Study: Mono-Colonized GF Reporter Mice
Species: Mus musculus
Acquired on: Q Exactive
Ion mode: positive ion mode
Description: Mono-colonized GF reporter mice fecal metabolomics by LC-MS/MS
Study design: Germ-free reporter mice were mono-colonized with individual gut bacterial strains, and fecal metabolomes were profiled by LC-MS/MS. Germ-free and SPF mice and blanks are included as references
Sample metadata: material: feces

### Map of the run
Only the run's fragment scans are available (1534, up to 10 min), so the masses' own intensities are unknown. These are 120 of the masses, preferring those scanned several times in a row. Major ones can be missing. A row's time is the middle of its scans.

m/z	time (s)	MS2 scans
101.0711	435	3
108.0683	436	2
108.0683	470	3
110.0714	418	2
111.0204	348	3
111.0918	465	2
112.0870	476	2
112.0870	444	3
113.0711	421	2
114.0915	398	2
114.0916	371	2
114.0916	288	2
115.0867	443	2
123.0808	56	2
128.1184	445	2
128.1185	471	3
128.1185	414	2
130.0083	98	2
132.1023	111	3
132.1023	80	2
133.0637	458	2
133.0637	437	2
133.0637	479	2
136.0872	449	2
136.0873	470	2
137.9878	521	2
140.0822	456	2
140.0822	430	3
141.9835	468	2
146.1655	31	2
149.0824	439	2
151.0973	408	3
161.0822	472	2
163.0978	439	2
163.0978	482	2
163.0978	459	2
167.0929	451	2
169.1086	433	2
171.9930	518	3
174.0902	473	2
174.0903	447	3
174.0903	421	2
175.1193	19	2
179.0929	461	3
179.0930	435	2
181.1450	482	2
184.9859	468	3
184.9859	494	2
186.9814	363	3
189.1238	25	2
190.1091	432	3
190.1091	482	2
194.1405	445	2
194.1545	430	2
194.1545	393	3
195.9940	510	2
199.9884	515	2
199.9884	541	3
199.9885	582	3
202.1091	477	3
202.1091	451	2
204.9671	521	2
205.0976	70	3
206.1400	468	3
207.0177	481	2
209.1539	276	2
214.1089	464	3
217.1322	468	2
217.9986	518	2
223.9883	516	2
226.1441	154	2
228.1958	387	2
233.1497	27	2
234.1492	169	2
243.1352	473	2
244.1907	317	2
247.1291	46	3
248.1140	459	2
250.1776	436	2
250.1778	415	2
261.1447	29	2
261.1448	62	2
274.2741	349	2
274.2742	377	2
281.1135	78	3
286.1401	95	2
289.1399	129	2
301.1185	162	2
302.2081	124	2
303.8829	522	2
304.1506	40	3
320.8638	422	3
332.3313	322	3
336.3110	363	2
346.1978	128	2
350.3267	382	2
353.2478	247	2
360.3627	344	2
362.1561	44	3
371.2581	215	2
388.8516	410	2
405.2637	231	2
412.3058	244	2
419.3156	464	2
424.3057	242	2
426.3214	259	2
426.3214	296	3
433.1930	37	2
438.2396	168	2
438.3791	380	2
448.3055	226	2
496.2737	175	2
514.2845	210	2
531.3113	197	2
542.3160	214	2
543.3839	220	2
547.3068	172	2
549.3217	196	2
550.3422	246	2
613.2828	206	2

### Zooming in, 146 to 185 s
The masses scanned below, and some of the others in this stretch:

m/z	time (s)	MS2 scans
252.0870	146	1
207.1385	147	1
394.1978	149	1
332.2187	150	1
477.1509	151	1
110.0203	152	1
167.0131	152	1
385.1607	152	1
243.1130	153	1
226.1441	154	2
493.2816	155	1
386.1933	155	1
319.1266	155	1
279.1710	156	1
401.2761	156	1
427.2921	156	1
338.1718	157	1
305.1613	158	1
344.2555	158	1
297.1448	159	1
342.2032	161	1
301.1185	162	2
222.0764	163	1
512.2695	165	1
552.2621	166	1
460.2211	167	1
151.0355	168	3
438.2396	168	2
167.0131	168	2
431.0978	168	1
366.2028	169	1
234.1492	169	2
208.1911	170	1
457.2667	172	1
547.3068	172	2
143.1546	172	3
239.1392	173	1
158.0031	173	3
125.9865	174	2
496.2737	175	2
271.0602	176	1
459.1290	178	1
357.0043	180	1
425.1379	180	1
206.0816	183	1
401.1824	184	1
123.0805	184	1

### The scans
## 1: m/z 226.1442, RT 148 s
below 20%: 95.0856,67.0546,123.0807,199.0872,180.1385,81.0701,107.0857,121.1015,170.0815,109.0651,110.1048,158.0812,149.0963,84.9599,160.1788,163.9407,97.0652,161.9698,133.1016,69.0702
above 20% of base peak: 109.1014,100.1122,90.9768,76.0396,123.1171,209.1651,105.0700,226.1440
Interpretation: Likely formula C12H19NO3 ([M+H]+, ion C12H20NO3+). (p = 0.76). Class: Carboxylic acids and derivatives.
Peaks: 67.0546: C5H7+; 69.0702: C5H9+; 76.0396: C2H6NO2+; 81.0701: C6H9+; 95.0856: C7H11+; 97.0652: C6H9O+; 100.1122: C6H14N+; 105.0700: C8H9+; 107.0857: C8H11+; 109.0651: C7H9O+; 109.1014: C8H13+; 121.1015: C9H13+; 123.0807: C8H11O+; 123.1171: C9H15+; 133.1016: C10H13+ (C2H7NO3 lost); 149.0963: C10H13O+ (C2H7NO2 lost); 158.0812: C7H12NO3+ (C5H8 lost); 170.0815: C8H12NO3+ (C4H8 lost); 180.1385: C11H18NO+ (CH2O2 lost); 226.1440: C12H20NO3+ precursor

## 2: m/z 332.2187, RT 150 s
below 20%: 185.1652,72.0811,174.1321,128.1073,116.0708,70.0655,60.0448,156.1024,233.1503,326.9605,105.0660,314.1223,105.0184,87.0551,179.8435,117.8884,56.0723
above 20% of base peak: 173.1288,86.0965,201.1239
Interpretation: Likely formula C15H29N3O5 ([M+H]+, ion C15H30N3O5+). (p = 0.95). Class: Carboxylic acids and derivatives.
Peaks: 60.0448: C2H6NO+; 70.0655: C4H8N+; 72.0811: C4H10N+; 86.0965: C5H12N+; 87.0551: C3H7N2O+; 105.0184: C3H5O4+; 105.0660: C3H9N2O2+; 116.0708: C5H10NO2+; 128.1073: C7H14NO+; 156.1024: C8H14NO2+; 173.1288: C8H17N2O2+; 185.1652: C10H21N2O+; 201.1239: C9H17N2O3+; 233.1503: C10H21N2O4+ (C5H9NO lost)
Ranked candidates for C15H29N3O5 [M+H]+: Ser-Ile-Ile, CCC(C)C(NC(=O)C(NC(=O)C(N)CO)C(C)CC)C(=O)O, p=0.16; Ser-Ile-Leu, CCC(C)C(NC(=O)C(N)CO)C(=O)NC(CC(C)C)C(=O)O, p=0.10; Ser-Leu-Leu, CC(C)CC(NC(=O)C(CC(C)C)NC(=O)C(N)CO)C(=O)O, p=0.04; Ser-Leu-Ile, CCC(C)C(NC(=O)C(CC(C)C)NC(=O)C(N)CO)C(=O)O, p=0.04; not listed, p=0.66

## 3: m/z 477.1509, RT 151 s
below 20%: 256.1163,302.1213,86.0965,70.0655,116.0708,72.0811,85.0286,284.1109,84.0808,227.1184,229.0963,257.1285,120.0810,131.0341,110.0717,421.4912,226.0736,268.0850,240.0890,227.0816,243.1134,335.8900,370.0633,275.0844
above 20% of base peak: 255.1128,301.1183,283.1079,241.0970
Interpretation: Likely formula C22H24N2O10 ([M+H]+, ion C22H25N2O10+). (p = 0.85).
Peaks: 70.0655: C4H8N+; 72.0811: C4H10N+; 84.0808: C5H10N+; 85.0286: C4H5O2+; 86.0965: C5H12N+; 116.0708: C5H10NO2+; 120.0810: C8H10N+; 131.0341: C5H7O4+; 227.0816: C13H11N2O2+; 227.1184: C14H15N2O+; 241.0970: C14H13N2O2+; 243.1134: C14H15N2O2+; 255.1128: C15H15N2O2+; 257.1285: C15H17N2O2+; 283.1079: C16H15N2O3+; 301.1183: C16H17N2O4+

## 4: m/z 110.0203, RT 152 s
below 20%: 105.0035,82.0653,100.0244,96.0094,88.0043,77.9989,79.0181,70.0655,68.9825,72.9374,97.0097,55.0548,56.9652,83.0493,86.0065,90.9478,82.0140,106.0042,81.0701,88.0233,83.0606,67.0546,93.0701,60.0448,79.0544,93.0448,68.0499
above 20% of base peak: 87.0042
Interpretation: Likely inorganic or metal-containing ion. (p = 0.91)

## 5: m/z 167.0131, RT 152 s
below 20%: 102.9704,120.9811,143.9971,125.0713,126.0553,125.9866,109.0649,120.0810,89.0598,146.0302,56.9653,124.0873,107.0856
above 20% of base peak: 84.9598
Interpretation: Likely inorganic or metal-containing ion. (p = 0.80)

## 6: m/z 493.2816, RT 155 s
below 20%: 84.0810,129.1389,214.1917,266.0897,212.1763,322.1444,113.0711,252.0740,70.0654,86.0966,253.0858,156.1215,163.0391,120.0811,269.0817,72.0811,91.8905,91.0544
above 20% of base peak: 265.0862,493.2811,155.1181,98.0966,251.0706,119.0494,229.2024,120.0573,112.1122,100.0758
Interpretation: Tentatively O=C1C2c3cc(ccc3OC2c2ccc(O)cc2)C2CC(O)=NCCCN1CCCCNCCCN2 or a related isomer (C28H36N4O4, [M+H]+). (p = 0.52).
Peaks: 70.0654: C4H8N+; 72.0811: C4H10N+; 84.0810: C5H10N+; 86.0966: C5H12N+; 91.0544: C7H7+; 98.0966: C6H12N+; 100.0758: C5H10NO+; 112.1122: C7H14N+; 113.0711: C5H9N2O+; 119.0494: C8H7O+; 120.0573: C8H8O+•; 120.0811: C8H10N+; 129.1389: C7H17N2+; 155.1181: C8H15N2O+; 163.0391: C9H7O3+; 212.1763: C11H22N3O+; 214.1917: C11H24N3O+; 229.2024: C11H25N4O+; 251.0706: C16H11O3+; 253.0858: C16H13O3+; 265.0862: C17H13O3+; 322.1444: C20H20NO3+; 493.2811: C28H37N4O4+ precursor
Ranked candidates for C28H36N4O4 [M+H]+: O=C1C2c3cc(ccc3OC2c2ccc(O)cc2)C2CC(O)=NCCCN1CCCCNCCCN2, p=0.37; O=C1CC2NCCCCNCCCN(CCCN1)C(=O)C1c3cc2ccc3OC1c1ccc(O)cc1, p=0.08; O=C1CC2NCCCNCCCCN(CCCN1)C(=O)C=Cc1ccc(O)c(c1)Oc1ccc2cc1, p=0.08; O=C1CC2NCCCNCCCCN(CCCN1)C(=O)C1c3c(cccc32)OC1c1ccc(O)cc1, p=0.06; not listed, p=0.41

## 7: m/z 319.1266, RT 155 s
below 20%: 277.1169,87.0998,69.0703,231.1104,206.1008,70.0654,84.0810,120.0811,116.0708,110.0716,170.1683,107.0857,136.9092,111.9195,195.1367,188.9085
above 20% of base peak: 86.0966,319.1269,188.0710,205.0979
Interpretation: Best ion formula, uncertain: C14H20N2NaO5+. (p = 0.51).
Peaks: 69.0703: C5H9+; 70.0654: C4H8N+; 84.0810: C5H10N+; 86.0966: C5H12N+; 107.0857: C8H11+; 116.0708: C5H10NO2+; 120.0811: C8H10N+; 188.0710: C11H10NO2+; 205.0979: C11H13N2O2+; 231.1104: C11H16N2NaO2+ (C3H4O3 lost); 277.1169: C12H18N2NaO4+ (C2H2O lost); 319.1269: C14H20N2NaO5+ precursor

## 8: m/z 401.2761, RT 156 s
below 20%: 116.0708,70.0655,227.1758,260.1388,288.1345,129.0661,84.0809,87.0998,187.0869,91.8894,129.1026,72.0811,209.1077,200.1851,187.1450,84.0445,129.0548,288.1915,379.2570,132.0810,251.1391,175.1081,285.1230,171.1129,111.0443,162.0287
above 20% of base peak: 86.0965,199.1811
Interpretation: Best ion formula, uncertain: C19H37N4O5+. (p = 0.54).
Peaks: 70.0655: C4H8N+; 72.0811: C4H10N+; 84.0809: C5H10N+; 86.0965: C5H12N+; 116.0708: C5H10NO2+; 129.0661: C5H9N2O2+; 129.1026: C6H13N2O+; 187.0869: C11H11N2O+; 187.1450: C9H19N2O2+; 199.1811: C11H23N2O+; 209.1077: C14H13N2+; 227.1758: C12H23N2O2+

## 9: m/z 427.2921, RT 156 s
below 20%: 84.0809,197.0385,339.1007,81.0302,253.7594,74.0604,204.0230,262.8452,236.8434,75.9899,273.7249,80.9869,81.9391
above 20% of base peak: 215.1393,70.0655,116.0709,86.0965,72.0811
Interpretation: Best ion formula, uncertain: C21H39N4O5+. (p = 0.70).
Peaks: 70.0655: C4H8N+; 72.0811: C4H10N+; 74.0604: C3H8NO+; 84.0809: C5H10N+; 86.0965: C5H12N+; 116.0709: C5H10NO2+; 215.1393: C10H19N2O3+

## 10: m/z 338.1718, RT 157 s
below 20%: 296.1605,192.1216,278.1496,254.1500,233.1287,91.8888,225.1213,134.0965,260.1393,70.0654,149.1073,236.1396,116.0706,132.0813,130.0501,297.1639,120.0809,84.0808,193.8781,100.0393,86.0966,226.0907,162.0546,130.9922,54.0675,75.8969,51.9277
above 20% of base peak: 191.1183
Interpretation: Best ion formula, uncertain: C16H24N3O5+. This scan alone may not settle the call. (p = 0.88).
Peaks: 191.1183: C11H15N2O+; 233.1287: C13H17N2O2+; 254.1500: C12H20N3O3+ (C4H4O2 lost); 278.1496: C14H20N3O3+ (C2H4O2 lost); 296.1605: C14H22N3O4+ (C2H2O lost)

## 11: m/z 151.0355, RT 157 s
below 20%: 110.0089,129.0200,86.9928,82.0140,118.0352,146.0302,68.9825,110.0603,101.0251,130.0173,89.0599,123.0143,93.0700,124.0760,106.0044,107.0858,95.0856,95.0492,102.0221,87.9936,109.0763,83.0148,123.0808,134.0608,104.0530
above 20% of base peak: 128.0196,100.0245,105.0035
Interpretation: Probably not a sample metabolite as such: magnesium adduct ion, MgC5H7N2O2+. (p = 0.79)

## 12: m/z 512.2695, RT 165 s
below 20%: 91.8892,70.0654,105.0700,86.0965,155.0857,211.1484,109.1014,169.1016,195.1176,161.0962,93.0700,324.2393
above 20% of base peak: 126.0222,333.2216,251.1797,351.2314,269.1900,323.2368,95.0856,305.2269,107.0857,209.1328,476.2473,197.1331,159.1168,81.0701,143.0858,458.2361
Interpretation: Best ion formula, uncertain: C26H42NO7S+. (p = 0.70).
Peaks: 70.0654: C4H8N+; 81.0701: C6H9+; 86.0965: C5H12N+; 93.0700: C7H9+; 95.0856: C7H11+; 105.0700: C8H9+; 107.0857: C8H11+; 109.1014: C8H13+; 126.0222: C2H8NO3S+; 143.0858: C11H11+; 155.0857: C12H11+; 159.1168: C12H15+; 161.0962: C11H13O+; 169.1016: C13H13+; 195.1176: C15H15+; 197.1331: C15H17+; 209.1328: C16H17+; 211.1484: C16H19+; 251.1797: C19H23+; 269.1900: C19H25O+; 305.2269: C23H29+; 323.2368: C23H31O+; 333.2216: C24H29O+; 351.2314: C24H31O2+; 458.2361: C26H36NO4S+ (3 H2O lost); 476.2473: C26H38NO5S+ (2 H2O lost)

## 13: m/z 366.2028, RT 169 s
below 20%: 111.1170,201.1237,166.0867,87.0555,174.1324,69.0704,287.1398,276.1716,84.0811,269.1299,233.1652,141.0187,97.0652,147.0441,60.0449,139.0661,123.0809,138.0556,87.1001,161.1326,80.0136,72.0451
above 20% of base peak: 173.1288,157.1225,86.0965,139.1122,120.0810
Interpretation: Tentatively Ser-Leu-Phe, CC(C)CC(NC(=O)C(N)CO)C(=O)NC(Cc1ccccc1)C(=O)O or a related isomer (C18H27N3O5, [M+H]+). (p = 0.52). Class: Polypeptides.
Peaks: 60.0449: C2H6NO+; 69.0704: C5H9+; 84.0811: C5H10N+; 86.0965: C5H12N+; 87.0555: C3H7N2O+; 97.0652: C6H9O+; 111.1170: C8H15+; 120.0810: C8H10N+; 139.1122: C9H15O+; 141.0187: C6H5O4+; 147.0441: C9H7O2+; 157.1225: C9H17O2+; 166.0867: C9H12NO2+; 173.1288: C8H17N2O2+; 201.1237: C9H17N2O3+; 233.1652: C14H21N2O+; 269.1299: C16H17N2O2+; 276.1716: C15H22N3O2+ (C3H6O3 lost); 287.1398: C16H19N2O3+
Ranked candidates for C18H27N3O5 [M+H]+: Ser-Leu-Phe, CC(C)CC(NC(=O)C(N)CO)C(=O)NC(Cc1ccccc1)C(=O)O, p=0.25; Ser-Ile-Phe, CCC(C)C(NC(=O)C(N)CO)C(=O)NC(Cc1ccccc1)C(=O)O, p=0.07; not listed, p=0.68

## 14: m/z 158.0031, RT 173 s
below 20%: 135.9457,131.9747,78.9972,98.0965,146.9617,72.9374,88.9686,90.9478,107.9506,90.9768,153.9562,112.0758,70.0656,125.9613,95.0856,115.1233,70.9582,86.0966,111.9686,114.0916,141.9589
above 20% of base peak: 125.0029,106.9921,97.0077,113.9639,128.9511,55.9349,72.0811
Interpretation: Unassigned.

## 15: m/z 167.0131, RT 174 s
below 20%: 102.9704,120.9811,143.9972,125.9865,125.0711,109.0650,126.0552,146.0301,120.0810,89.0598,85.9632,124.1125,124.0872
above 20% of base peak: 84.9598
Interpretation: Likely inorganic or metal-containing ion. (p = 0.80)

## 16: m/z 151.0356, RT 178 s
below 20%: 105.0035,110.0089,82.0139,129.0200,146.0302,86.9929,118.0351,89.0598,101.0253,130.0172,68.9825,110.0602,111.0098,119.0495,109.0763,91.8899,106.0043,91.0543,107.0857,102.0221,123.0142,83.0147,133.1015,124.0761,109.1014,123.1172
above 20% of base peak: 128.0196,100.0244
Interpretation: Probably not a sample metabolite as such: magnesium adduct ion, MgC5H7N2O2+. (p = 0.79)

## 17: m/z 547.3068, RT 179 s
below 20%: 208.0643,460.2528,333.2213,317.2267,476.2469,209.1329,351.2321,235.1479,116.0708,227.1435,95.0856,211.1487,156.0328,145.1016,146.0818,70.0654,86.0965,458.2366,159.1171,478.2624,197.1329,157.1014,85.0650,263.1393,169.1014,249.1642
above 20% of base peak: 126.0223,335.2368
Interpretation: Best ion formula, uncertain: C26H47N2O8S+. This scan alone may not settle the call. (p = 0.73).
Peaks: 70.0654: C4H8N+; 85.0650: C5H9O+; 86.0965: C5H12N+; 95.0856: C7H11+; 116.0708: C5H10NO2+; 126.0223: C2H8NO3S+; 145.1016: C11H13+; 146.0818: C6H12NO3+; 156.0328: C3H10NO4S+; 157.1014: C12H13+; 159.1171: C12H15+; 169.1014: C13H13+; 197.1329: C15H17+; 208.0643: C7H14NO4S+; 211.1487: C16H19+; 227.1435: C16H19O+; 263.1393: C14H19N2O3+; 458.2366: C26H36NO4S+; 476.2469: C26H38NO5S+

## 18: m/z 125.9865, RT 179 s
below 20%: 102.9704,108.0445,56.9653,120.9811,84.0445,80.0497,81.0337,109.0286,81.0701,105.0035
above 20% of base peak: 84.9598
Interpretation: Probably not a sample metabolite as such: calcium adduct ion, CaC3H4NO2+. (p = 0.65)

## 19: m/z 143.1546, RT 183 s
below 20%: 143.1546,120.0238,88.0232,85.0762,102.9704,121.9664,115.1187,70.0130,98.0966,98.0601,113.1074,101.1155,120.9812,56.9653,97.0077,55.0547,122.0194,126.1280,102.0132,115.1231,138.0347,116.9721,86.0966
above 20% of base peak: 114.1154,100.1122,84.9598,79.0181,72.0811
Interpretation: Likely formula C8H18N2 ([M+H]+, ion C8H19N2+). (p = 0.74).
Peaks: 72.0811: C4H10N+ (C4H9N lost); 85.0762: C4H9N2+ (C4H10 lost); 98.0966: C6H12N+ (C2H7N lost); 100.1122: C6H14N+ (C2H5N lost); 113.1074: C6H13N2+ (C2H6 lost); 143.1546: C8H19N2+ precursor

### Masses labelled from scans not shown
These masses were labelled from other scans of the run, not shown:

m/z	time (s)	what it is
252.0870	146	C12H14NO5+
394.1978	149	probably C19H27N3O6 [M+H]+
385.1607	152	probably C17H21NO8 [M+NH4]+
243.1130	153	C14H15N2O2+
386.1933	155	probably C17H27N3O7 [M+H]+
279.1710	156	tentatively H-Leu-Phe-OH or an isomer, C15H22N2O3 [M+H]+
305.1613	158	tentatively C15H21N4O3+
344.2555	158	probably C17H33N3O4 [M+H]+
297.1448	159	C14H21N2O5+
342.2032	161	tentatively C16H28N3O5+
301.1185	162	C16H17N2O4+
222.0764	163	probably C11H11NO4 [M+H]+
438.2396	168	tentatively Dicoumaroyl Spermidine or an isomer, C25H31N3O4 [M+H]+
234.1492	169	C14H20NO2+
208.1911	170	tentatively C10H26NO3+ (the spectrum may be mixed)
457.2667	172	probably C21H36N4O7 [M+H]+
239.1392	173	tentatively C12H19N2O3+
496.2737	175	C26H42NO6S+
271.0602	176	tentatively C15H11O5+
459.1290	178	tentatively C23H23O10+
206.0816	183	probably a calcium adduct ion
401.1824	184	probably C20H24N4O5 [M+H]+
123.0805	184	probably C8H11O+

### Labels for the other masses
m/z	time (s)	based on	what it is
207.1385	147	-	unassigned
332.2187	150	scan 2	probably C15H29N3O5 [M+H]+
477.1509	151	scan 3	probably C22H24N2O10 [M+H]+
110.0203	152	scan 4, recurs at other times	probably an inorganic or metal-containing ion (perhaps background, or a peak's tail)
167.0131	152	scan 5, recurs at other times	probably an inorganic or metal-containing ion (perhaps background, or a peak's tail)
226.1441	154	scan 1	probably C12H19NO3 [M+H]+
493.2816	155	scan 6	tentatively O=C1C2c3cc(ccc3OC2c2ccc(O)cc2)C2CC(O)=NCCCN1CCCCNCCCN2 or an isomer, C28H36N4O4 [M+H]+
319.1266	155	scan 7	tentatively C14H20N2NaO5+
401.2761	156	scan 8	tentatively C19H37N4O5+
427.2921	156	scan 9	tentatively C21H39N4O5+
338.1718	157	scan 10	tentatively C16H24N3O5+
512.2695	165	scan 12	tentatively C26H42NO7S+
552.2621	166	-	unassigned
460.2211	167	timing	probably [M+Na]+ of the molecule that gives 438.2396 (tentatively Dicoumaroyl Spermidine or an isomer)
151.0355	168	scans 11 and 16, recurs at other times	probably a magnesium adduct ion (perhaps background, or a peak's tail)
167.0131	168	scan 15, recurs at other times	probably an inorganic or metal-containing ion (perhaps background, or a peak's tail)
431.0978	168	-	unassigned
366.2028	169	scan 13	tentatively Ser-Leu-Phe or an isomer, C18H27N3O5 [M+H]+
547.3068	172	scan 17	tentatively C26H47N2O8S+
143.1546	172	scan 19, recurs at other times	probably C8H18N2 [M+H]+ (perhaps background, or a peak's tail)
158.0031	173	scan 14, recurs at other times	unassigned (perhaps background, or a peak's tail)
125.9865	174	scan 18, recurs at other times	probably a calcium adduct ion (perhaps background, or a peak's tail)
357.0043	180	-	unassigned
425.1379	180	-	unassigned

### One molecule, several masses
- At 168 s, 2 masses probably come from one molecule, tentatively Dicoumaroyl Spermidine or an isomer (C25H31N3O4): 438.2396 [M+H]+ and 460.2211 [M+Na]+.